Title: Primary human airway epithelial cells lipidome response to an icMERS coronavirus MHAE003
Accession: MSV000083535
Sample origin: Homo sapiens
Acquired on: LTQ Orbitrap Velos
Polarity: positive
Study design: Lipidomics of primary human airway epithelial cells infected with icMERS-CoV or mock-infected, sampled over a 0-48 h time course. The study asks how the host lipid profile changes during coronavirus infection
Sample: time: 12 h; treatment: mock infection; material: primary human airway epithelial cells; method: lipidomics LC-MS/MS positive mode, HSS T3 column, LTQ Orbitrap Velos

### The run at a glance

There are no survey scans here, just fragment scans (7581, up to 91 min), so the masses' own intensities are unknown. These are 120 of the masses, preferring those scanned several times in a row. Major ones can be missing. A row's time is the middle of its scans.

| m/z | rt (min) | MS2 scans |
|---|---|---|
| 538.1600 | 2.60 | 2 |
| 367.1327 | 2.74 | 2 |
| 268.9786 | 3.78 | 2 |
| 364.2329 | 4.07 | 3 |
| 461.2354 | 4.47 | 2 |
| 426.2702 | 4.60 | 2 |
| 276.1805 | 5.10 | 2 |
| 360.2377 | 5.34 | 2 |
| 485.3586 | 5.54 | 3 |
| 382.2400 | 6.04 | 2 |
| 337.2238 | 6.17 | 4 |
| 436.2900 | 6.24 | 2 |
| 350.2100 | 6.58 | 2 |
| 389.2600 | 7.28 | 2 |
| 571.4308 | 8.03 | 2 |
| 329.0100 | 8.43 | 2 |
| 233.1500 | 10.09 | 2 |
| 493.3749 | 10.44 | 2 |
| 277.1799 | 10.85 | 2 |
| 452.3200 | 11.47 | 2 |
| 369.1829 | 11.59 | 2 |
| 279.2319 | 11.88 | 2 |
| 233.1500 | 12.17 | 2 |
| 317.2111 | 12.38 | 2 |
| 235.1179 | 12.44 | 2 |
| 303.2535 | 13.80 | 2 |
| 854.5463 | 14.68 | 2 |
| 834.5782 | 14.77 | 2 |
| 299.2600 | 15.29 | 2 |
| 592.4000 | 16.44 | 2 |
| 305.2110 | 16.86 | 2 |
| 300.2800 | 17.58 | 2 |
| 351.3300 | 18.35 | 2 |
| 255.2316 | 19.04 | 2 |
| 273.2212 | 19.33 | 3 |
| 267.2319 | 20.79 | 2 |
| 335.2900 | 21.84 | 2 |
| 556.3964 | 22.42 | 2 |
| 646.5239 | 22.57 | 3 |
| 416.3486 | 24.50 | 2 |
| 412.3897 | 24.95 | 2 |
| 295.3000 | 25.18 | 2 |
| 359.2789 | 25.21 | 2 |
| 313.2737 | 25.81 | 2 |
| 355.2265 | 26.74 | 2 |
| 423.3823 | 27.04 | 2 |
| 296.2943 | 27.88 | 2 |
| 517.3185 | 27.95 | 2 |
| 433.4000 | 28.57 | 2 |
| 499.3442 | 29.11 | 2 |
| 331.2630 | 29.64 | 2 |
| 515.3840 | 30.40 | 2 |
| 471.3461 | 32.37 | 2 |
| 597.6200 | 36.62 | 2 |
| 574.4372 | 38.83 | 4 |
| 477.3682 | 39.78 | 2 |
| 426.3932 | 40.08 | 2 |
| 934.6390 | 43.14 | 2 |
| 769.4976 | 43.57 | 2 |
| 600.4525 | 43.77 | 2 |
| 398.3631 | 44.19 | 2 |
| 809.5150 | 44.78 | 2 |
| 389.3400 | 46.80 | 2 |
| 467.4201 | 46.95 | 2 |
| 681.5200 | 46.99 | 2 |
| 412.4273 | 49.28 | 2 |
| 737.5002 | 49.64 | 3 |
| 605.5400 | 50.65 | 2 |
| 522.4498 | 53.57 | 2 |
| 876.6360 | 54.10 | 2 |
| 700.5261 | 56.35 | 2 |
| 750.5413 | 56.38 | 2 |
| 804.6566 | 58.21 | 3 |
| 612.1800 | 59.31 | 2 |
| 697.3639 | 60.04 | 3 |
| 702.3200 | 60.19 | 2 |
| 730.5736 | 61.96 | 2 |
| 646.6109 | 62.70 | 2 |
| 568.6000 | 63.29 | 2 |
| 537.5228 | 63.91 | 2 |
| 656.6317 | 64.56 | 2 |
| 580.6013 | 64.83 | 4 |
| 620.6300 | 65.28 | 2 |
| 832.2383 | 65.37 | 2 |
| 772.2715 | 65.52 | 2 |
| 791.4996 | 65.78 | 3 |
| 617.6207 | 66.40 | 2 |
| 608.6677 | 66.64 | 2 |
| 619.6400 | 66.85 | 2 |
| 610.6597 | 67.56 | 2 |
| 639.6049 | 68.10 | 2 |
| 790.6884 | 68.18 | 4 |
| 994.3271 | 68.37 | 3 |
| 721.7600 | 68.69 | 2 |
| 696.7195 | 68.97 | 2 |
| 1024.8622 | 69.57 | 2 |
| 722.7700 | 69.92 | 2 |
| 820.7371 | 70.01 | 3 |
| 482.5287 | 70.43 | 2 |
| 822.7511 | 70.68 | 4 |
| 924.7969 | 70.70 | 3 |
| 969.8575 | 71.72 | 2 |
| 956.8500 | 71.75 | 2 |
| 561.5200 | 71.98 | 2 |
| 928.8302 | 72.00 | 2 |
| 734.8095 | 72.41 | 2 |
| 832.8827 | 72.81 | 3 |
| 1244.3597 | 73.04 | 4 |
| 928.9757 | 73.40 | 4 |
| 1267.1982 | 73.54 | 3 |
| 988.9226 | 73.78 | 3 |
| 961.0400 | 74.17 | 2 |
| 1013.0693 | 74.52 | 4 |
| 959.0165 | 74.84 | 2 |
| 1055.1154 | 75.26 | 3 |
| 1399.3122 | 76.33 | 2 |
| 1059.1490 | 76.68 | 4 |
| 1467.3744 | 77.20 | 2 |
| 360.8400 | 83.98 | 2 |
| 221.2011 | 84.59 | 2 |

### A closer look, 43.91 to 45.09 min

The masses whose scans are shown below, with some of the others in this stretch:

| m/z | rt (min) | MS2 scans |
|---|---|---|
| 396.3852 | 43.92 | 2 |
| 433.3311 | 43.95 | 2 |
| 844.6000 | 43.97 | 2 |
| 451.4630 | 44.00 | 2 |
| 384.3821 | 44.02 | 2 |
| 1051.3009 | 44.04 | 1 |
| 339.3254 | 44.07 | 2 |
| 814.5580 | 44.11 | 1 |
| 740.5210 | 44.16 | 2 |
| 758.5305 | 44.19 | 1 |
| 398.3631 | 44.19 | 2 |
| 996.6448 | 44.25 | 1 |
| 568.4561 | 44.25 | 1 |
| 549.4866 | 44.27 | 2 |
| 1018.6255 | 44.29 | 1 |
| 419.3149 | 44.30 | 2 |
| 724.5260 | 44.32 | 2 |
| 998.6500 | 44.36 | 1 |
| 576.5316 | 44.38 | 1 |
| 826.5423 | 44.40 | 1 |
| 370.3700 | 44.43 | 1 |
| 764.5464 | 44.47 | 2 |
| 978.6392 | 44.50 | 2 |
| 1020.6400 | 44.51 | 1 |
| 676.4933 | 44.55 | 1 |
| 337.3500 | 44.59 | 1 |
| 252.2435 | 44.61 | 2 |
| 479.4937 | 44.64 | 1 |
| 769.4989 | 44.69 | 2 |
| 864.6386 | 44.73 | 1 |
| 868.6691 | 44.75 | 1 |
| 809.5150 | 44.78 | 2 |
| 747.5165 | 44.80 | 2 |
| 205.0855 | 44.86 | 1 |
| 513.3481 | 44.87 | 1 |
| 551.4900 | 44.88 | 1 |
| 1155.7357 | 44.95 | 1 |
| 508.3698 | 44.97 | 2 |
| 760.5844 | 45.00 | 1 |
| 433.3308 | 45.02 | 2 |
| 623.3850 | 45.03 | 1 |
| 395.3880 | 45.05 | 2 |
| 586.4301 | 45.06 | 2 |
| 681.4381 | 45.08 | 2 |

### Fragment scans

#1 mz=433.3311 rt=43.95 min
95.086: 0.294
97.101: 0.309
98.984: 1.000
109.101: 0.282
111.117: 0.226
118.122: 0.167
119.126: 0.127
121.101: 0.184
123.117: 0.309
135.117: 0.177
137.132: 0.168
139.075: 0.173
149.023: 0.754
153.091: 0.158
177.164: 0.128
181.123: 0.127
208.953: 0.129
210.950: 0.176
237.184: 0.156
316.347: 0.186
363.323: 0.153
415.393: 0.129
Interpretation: Best ion formula, uncertain: C27H45O4+. Estimated probability 0.57.
Peak formulas, by exact mass: 95.086 C7H11+; 97.101 C7H13+; 109.101 C8H13+; 111.117 C8H15+; 121.101 C9H13+; 123.117 C9H15+; 135.117 C10H15+; 137.132 C10H17+; 139.075 C8H11O2+; 149.023 C8H5O3+; 153.091 C9H13O2+; 177.164 C13H21+; 181.123 C11H17O2+; 237.184 C15H25O2+

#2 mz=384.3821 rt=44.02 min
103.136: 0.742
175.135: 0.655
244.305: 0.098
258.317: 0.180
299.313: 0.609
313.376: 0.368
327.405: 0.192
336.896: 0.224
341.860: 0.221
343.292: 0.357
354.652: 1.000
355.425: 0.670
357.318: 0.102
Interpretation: Best ion formula, uncertain: C24H50NO2+. Some main peaks are unassigned, so the spectrum may be mixed.

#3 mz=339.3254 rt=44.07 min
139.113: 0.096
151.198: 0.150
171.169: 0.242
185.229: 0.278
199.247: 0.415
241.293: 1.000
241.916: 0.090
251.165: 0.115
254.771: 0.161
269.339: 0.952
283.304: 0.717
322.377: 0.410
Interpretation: Best ion formula, uncertain: C22H43O2+. Some main peaks are unassigned, so the spectrum may be mixed.

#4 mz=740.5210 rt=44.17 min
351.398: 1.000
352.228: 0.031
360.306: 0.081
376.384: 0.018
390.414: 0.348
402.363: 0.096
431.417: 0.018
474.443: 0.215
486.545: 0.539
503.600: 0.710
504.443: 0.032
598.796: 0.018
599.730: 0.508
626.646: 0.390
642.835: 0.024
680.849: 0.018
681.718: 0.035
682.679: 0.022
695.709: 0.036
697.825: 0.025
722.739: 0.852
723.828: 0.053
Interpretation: Best ion formula, uncertain: C41H75NO8P+. Some main peaks are unassigned, so the spectrum may be mixed.

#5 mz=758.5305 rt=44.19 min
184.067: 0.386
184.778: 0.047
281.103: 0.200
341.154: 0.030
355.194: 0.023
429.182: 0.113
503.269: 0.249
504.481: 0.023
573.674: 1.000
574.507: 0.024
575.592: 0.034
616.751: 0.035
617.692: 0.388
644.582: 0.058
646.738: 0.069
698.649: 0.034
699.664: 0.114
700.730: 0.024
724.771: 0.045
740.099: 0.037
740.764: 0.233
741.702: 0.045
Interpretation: Best ion formula, uncertain: C41H77NO9P+. Another ion of the same compound would help confirm this. Some main peaks are unassigned, so the spectrum may be mixed.

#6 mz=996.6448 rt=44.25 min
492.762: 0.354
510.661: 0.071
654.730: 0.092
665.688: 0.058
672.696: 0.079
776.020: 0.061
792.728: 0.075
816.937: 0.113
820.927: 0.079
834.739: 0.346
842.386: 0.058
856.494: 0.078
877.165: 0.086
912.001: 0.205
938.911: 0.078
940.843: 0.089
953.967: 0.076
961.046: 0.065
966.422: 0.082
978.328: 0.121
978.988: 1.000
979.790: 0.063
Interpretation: Best ion formula, uncertain: C50H94NO18+. Another ion of the same compound would help confirm this. Some main peaks are unassigned, so the spectrum may be mixed.

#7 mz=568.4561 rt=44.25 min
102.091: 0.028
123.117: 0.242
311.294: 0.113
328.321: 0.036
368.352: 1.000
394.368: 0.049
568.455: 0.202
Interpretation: Ion C33H62NO6+, likely [M+H]+ of C33H61NO6; structure open. Estimated probability 0.83.
Possible structures for C33H61NO6 [M+H]+ (probability): CCCCCCCCCCCCCCCCCC(=O)OCCN1C(C)(C)CC(OC(=O)CCC(=O)O)CC1(C)C (in silico), p=0.21; none of these, p=0.79
Peak formulas, by exact mass: 123.117 C9H15+; 311.294 C20H39O2+; 368.352 C23H46NO2+; 394.368 C25H48NO2+; 568.455 C33H62NO6+ precursor

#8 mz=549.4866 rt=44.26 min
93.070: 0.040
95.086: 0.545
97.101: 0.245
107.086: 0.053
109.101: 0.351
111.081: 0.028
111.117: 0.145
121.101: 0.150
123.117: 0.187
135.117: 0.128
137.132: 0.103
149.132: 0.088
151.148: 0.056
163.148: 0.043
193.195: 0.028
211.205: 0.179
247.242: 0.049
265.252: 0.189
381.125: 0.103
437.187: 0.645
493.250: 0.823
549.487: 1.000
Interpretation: Best ion formula, uncertain: C35H65O4+. Estimated probability 0.51.
Peak formulas, by exact mass: 93.070 C7H9+; 95.086 C7H11+; 97.101 C7H13+; 107.086 C8H11+; 109.101 C8H13+; 111.117 C8H15+; 121.101 C9H13+; 123.117 C9H15+; 135.117 C10H15+; 137.132 C10H17+; 149.132 C11H17+; 151.148 C11H19+; 163.148 C12H19+; 211.205 C14H27O+; 247.242 C18H31+; 265.252 C18H33O+; 549.487 C35H65O4+ precursor

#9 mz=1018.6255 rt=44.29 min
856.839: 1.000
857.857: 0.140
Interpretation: Best ion formula, uncertain: C50H93NNaO18+. This scan alone may not settle the call.

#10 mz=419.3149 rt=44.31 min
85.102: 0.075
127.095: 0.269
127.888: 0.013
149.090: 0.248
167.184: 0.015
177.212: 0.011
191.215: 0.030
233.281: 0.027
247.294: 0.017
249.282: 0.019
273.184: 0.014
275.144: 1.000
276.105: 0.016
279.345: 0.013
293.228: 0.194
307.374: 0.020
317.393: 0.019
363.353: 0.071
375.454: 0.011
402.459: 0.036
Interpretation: Ion formula C26H43O4+; adduct and structure open. This scan alone may not settle the call. Some main peaks are unassigned, so the spectrum may be mixed.

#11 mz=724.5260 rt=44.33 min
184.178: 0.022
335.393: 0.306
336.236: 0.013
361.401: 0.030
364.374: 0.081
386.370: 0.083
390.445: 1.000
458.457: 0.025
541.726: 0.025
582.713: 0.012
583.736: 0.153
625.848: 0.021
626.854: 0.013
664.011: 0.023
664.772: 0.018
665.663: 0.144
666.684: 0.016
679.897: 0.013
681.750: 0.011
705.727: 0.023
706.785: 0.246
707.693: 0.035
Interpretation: Best ion formula, uncertain: C41H75NO7P+. Some main peaks are unassigned, so the spectrum may be mixed.

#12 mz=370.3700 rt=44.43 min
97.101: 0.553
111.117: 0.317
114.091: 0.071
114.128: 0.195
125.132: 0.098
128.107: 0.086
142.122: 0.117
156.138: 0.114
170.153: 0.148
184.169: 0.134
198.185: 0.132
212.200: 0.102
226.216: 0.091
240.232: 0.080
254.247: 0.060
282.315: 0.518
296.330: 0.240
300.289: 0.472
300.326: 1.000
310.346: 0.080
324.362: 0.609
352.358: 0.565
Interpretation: Fragments with one fitting formula: 125.132 C9H17+, 114.128 C7H16N+, 111.117 C8H15+, 97.101 C7H13+. Formula: undetermined. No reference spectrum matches.

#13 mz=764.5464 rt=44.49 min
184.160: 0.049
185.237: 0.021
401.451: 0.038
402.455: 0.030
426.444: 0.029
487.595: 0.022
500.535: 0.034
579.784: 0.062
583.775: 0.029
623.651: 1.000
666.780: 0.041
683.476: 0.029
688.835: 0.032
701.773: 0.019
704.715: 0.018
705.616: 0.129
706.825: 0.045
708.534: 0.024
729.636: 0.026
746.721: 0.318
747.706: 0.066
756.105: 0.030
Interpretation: Best ion formula, uncertain: C40H79NO10P+. This scan alone may not settle the call. Some main peaks are unassigned, so the spectrum may be mixed.

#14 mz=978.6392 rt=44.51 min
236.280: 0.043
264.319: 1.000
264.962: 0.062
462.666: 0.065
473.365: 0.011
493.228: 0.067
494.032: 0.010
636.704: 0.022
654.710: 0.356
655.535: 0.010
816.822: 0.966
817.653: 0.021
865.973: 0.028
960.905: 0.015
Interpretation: Ion formula C50H92NO17+; adduct and structure open. This scan alone may not settle the call. Some main peaks are unassigned, so the spectrum may be mixed.

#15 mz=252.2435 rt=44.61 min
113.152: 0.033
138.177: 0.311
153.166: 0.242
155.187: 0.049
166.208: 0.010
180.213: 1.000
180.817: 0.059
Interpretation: Ion formula C15H30N3+; adduct and structure open. This scan alone may not settle the call. Some main peaks are unassigned, so the spectrum may be mixed.

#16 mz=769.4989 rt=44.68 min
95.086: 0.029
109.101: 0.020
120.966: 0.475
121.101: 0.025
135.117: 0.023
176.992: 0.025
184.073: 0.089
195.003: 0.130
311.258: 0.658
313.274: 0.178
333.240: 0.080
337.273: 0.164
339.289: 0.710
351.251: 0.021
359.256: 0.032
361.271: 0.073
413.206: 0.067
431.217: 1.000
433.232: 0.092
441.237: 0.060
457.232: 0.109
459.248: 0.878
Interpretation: Best ion formula, uncertain: C40H75NaO10P+. Estimated probability 0.69. Class: Glycerophospholipids.
Peak formulas, by exact mass: 195.003 C3H9NaO6P+; 311.258 C19H35O3+; 313.274 C19H37O3+; 333.240 C19H34NaO3+; 339.289 C21H39O3+

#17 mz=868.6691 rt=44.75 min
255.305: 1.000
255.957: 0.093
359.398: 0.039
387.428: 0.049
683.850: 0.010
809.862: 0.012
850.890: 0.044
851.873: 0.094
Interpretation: Ion C46H94NO13+, likely [M+NH4]+ of C46H90O13; structure open. Estimated probability 0.87. Class: Glycerolipids. This scan alone may not settle the call.
Possible structures for C46H90O13 [M+NH4]+ (probability): CCCCCCCCCCCCCC(=O)OCCOCCOCCOCCOCCOCCOCCOCCOCCOCCOC(=O)CCCCCCCCCCC (in silico), p=0.18; none of these, p=0.82
Peak formulas, by exact mass: 255.305 C18H39+

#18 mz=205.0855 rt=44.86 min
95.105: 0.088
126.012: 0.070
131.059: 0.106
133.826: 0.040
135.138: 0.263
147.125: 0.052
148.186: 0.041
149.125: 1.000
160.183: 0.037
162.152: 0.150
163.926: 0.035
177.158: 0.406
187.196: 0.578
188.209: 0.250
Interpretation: Best ion formula, uncertain: C12H13O3+. This scan alone may not settle the call. Some main peaks are unassigned, so the spectrum may be mixed.

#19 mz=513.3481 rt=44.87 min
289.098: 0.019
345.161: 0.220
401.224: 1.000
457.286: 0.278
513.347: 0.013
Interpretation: Best ion formula, uncertain: C32H50O3P+. Estimated probability 0.72.
Possible structures for C32H49O3P [M+H]+ (probability): CC(C)COp1oc2c(C(C)(C)C)cc(C(C)(C)C)cc2c2cc(C(C)(C)C)cc(C(C)(C)C)c2o1, p=0.12; CCCCOp1oc2c(C(C)(C)C)cc(C(C)(C)C)cc2c2cc(C(C)(C)C)cc(C(C)(C)C)c2o1 (in silico), p=0.08; CC(C)COp1oc2c(CC(C)C)cc(CC(C)C)cc2c2cc(CC(C)C)cc(CC(C)C)c2o1, p=0.04; none of these, p=0.76
Peak formulas, by exact mass: 345.161 C20H26O3P+; 401.224 C24H34O3P+; 457.286 C28H42O3P+; 513.347 C32H50O3P+ precursor

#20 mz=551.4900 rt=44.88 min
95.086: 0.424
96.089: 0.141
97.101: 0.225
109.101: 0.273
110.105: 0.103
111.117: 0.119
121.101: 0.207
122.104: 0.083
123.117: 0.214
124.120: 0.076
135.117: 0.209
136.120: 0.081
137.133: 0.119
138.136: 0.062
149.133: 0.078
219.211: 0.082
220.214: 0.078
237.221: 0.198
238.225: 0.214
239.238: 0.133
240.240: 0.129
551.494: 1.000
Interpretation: Fragments with one fitting formula: 149.133 C11H17+, 137.133 C10H17+, 135.117 C10H15+, 123.117 C9H15+, 121.101 C9H13+, 111.117 C8H15+, 109.101 C8H13+, 97.101 C7H13+, 95.086 C7H11+. Formula: undetermined. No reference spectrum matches.

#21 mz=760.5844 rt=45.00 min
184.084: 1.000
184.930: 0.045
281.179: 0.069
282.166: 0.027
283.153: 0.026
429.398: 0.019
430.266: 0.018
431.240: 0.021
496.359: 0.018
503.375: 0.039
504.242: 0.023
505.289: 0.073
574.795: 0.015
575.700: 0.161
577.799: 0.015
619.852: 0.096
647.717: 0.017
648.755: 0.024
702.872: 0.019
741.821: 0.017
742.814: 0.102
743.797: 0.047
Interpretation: Ion formula C42H83NO8P+; adduct and structure open. This scan alone may not settle the call.

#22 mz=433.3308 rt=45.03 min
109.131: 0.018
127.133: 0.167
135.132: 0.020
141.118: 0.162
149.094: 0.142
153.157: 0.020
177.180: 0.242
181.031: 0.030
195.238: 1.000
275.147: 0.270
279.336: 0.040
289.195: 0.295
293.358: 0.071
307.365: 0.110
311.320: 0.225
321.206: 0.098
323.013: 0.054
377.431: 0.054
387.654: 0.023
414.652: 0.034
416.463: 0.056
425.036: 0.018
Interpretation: Best ion formula, uncertain: C27H45O4+. Some main peaks are unassigned, so the spectrum may be mixed.

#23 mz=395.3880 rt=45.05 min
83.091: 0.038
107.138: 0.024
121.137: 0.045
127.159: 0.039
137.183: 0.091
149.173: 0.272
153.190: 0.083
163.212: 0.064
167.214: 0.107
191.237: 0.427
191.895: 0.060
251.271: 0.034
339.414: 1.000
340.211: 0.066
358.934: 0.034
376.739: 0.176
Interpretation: Ion formula C26H51O2+; adduct and structure open. This scan alone may not settle the call. Some main peaks are unassigned, so the spectrum may be mixed.

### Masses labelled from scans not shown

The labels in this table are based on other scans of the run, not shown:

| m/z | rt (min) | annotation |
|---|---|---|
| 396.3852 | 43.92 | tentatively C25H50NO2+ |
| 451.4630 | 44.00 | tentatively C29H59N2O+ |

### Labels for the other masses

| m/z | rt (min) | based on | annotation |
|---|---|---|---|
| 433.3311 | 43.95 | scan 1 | tentatively C27H45O4+ |
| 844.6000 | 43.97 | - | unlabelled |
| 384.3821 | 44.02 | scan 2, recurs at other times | tentatively C24H50NO2+ (the spectrum may be mixed) (perhaps background, or a peak's tail) |
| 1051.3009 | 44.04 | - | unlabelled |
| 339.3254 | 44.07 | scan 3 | tentatively C22H43O2+ (the spectrum may be mixed) |
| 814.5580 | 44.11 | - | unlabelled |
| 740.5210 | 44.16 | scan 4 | tentatively C41H75NO8P+ (the spectrum may be mixed) |
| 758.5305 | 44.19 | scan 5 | tentatively C41H77NO9P+ (the spectrum may be mixed) |
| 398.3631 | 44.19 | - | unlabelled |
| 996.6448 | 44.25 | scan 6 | tentatively C50H94NO18+ (the spectrum may be mixed) |
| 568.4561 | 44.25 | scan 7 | probably C33H61NO6 [M+H]+ |
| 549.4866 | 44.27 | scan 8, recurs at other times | tentatively C35H65O4+ (perhaps background, or a peak's tail) |
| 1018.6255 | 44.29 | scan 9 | tentatively C50H93NNaO18+ |
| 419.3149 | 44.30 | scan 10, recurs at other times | probably C26H43O4+ (the spectrum may be mixed) (perhaps background, or a peak's tail) |
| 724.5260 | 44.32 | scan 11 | tentatively C41H75NO7P+ (the spectrum may be mixed) |
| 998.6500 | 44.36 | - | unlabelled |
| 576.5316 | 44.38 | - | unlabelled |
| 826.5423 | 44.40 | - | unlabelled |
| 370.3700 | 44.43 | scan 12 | unlabelled |
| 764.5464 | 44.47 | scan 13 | tentatively C40H79NO10P+ (the spectrum may be mixed) |
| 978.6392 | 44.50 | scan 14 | probably C50H92NO17+ (the spectrum may be mixed) |
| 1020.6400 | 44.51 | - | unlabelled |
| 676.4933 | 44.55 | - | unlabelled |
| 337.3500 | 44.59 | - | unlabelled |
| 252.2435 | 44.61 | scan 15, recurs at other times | probably C15H30N3+ (the spectrum may be mixed) (perhaps background, or a peak's tail) |
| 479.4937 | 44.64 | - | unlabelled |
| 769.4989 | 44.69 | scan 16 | tentatively C40H75NaO10P+ |
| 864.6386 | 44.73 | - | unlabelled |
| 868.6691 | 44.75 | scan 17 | probably C46H90O13 [M+NH4]+ |
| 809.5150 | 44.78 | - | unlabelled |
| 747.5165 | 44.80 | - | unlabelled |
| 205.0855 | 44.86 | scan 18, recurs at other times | tentatively C12H13O3+ (the spectrum may be mixed) (perhaps background, or a peak's tail) |
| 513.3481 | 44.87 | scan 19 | tentatively C32H50O3P+ |
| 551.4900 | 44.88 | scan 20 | unlabelled |
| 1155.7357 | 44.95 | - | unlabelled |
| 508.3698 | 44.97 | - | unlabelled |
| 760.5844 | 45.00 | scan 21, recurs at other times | probably C42H83NO8P+ (perhaps background, or a peak's tail) |
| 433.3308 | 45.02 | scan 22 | tentatively C27H45O4+ (the spectrum may be mixed) |
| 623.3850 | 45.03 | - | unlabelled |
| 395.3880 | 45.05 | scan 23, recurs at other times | probably C26H51O2+ (the spectrum may be mixed) (perhaps background, or a peak's tail) |
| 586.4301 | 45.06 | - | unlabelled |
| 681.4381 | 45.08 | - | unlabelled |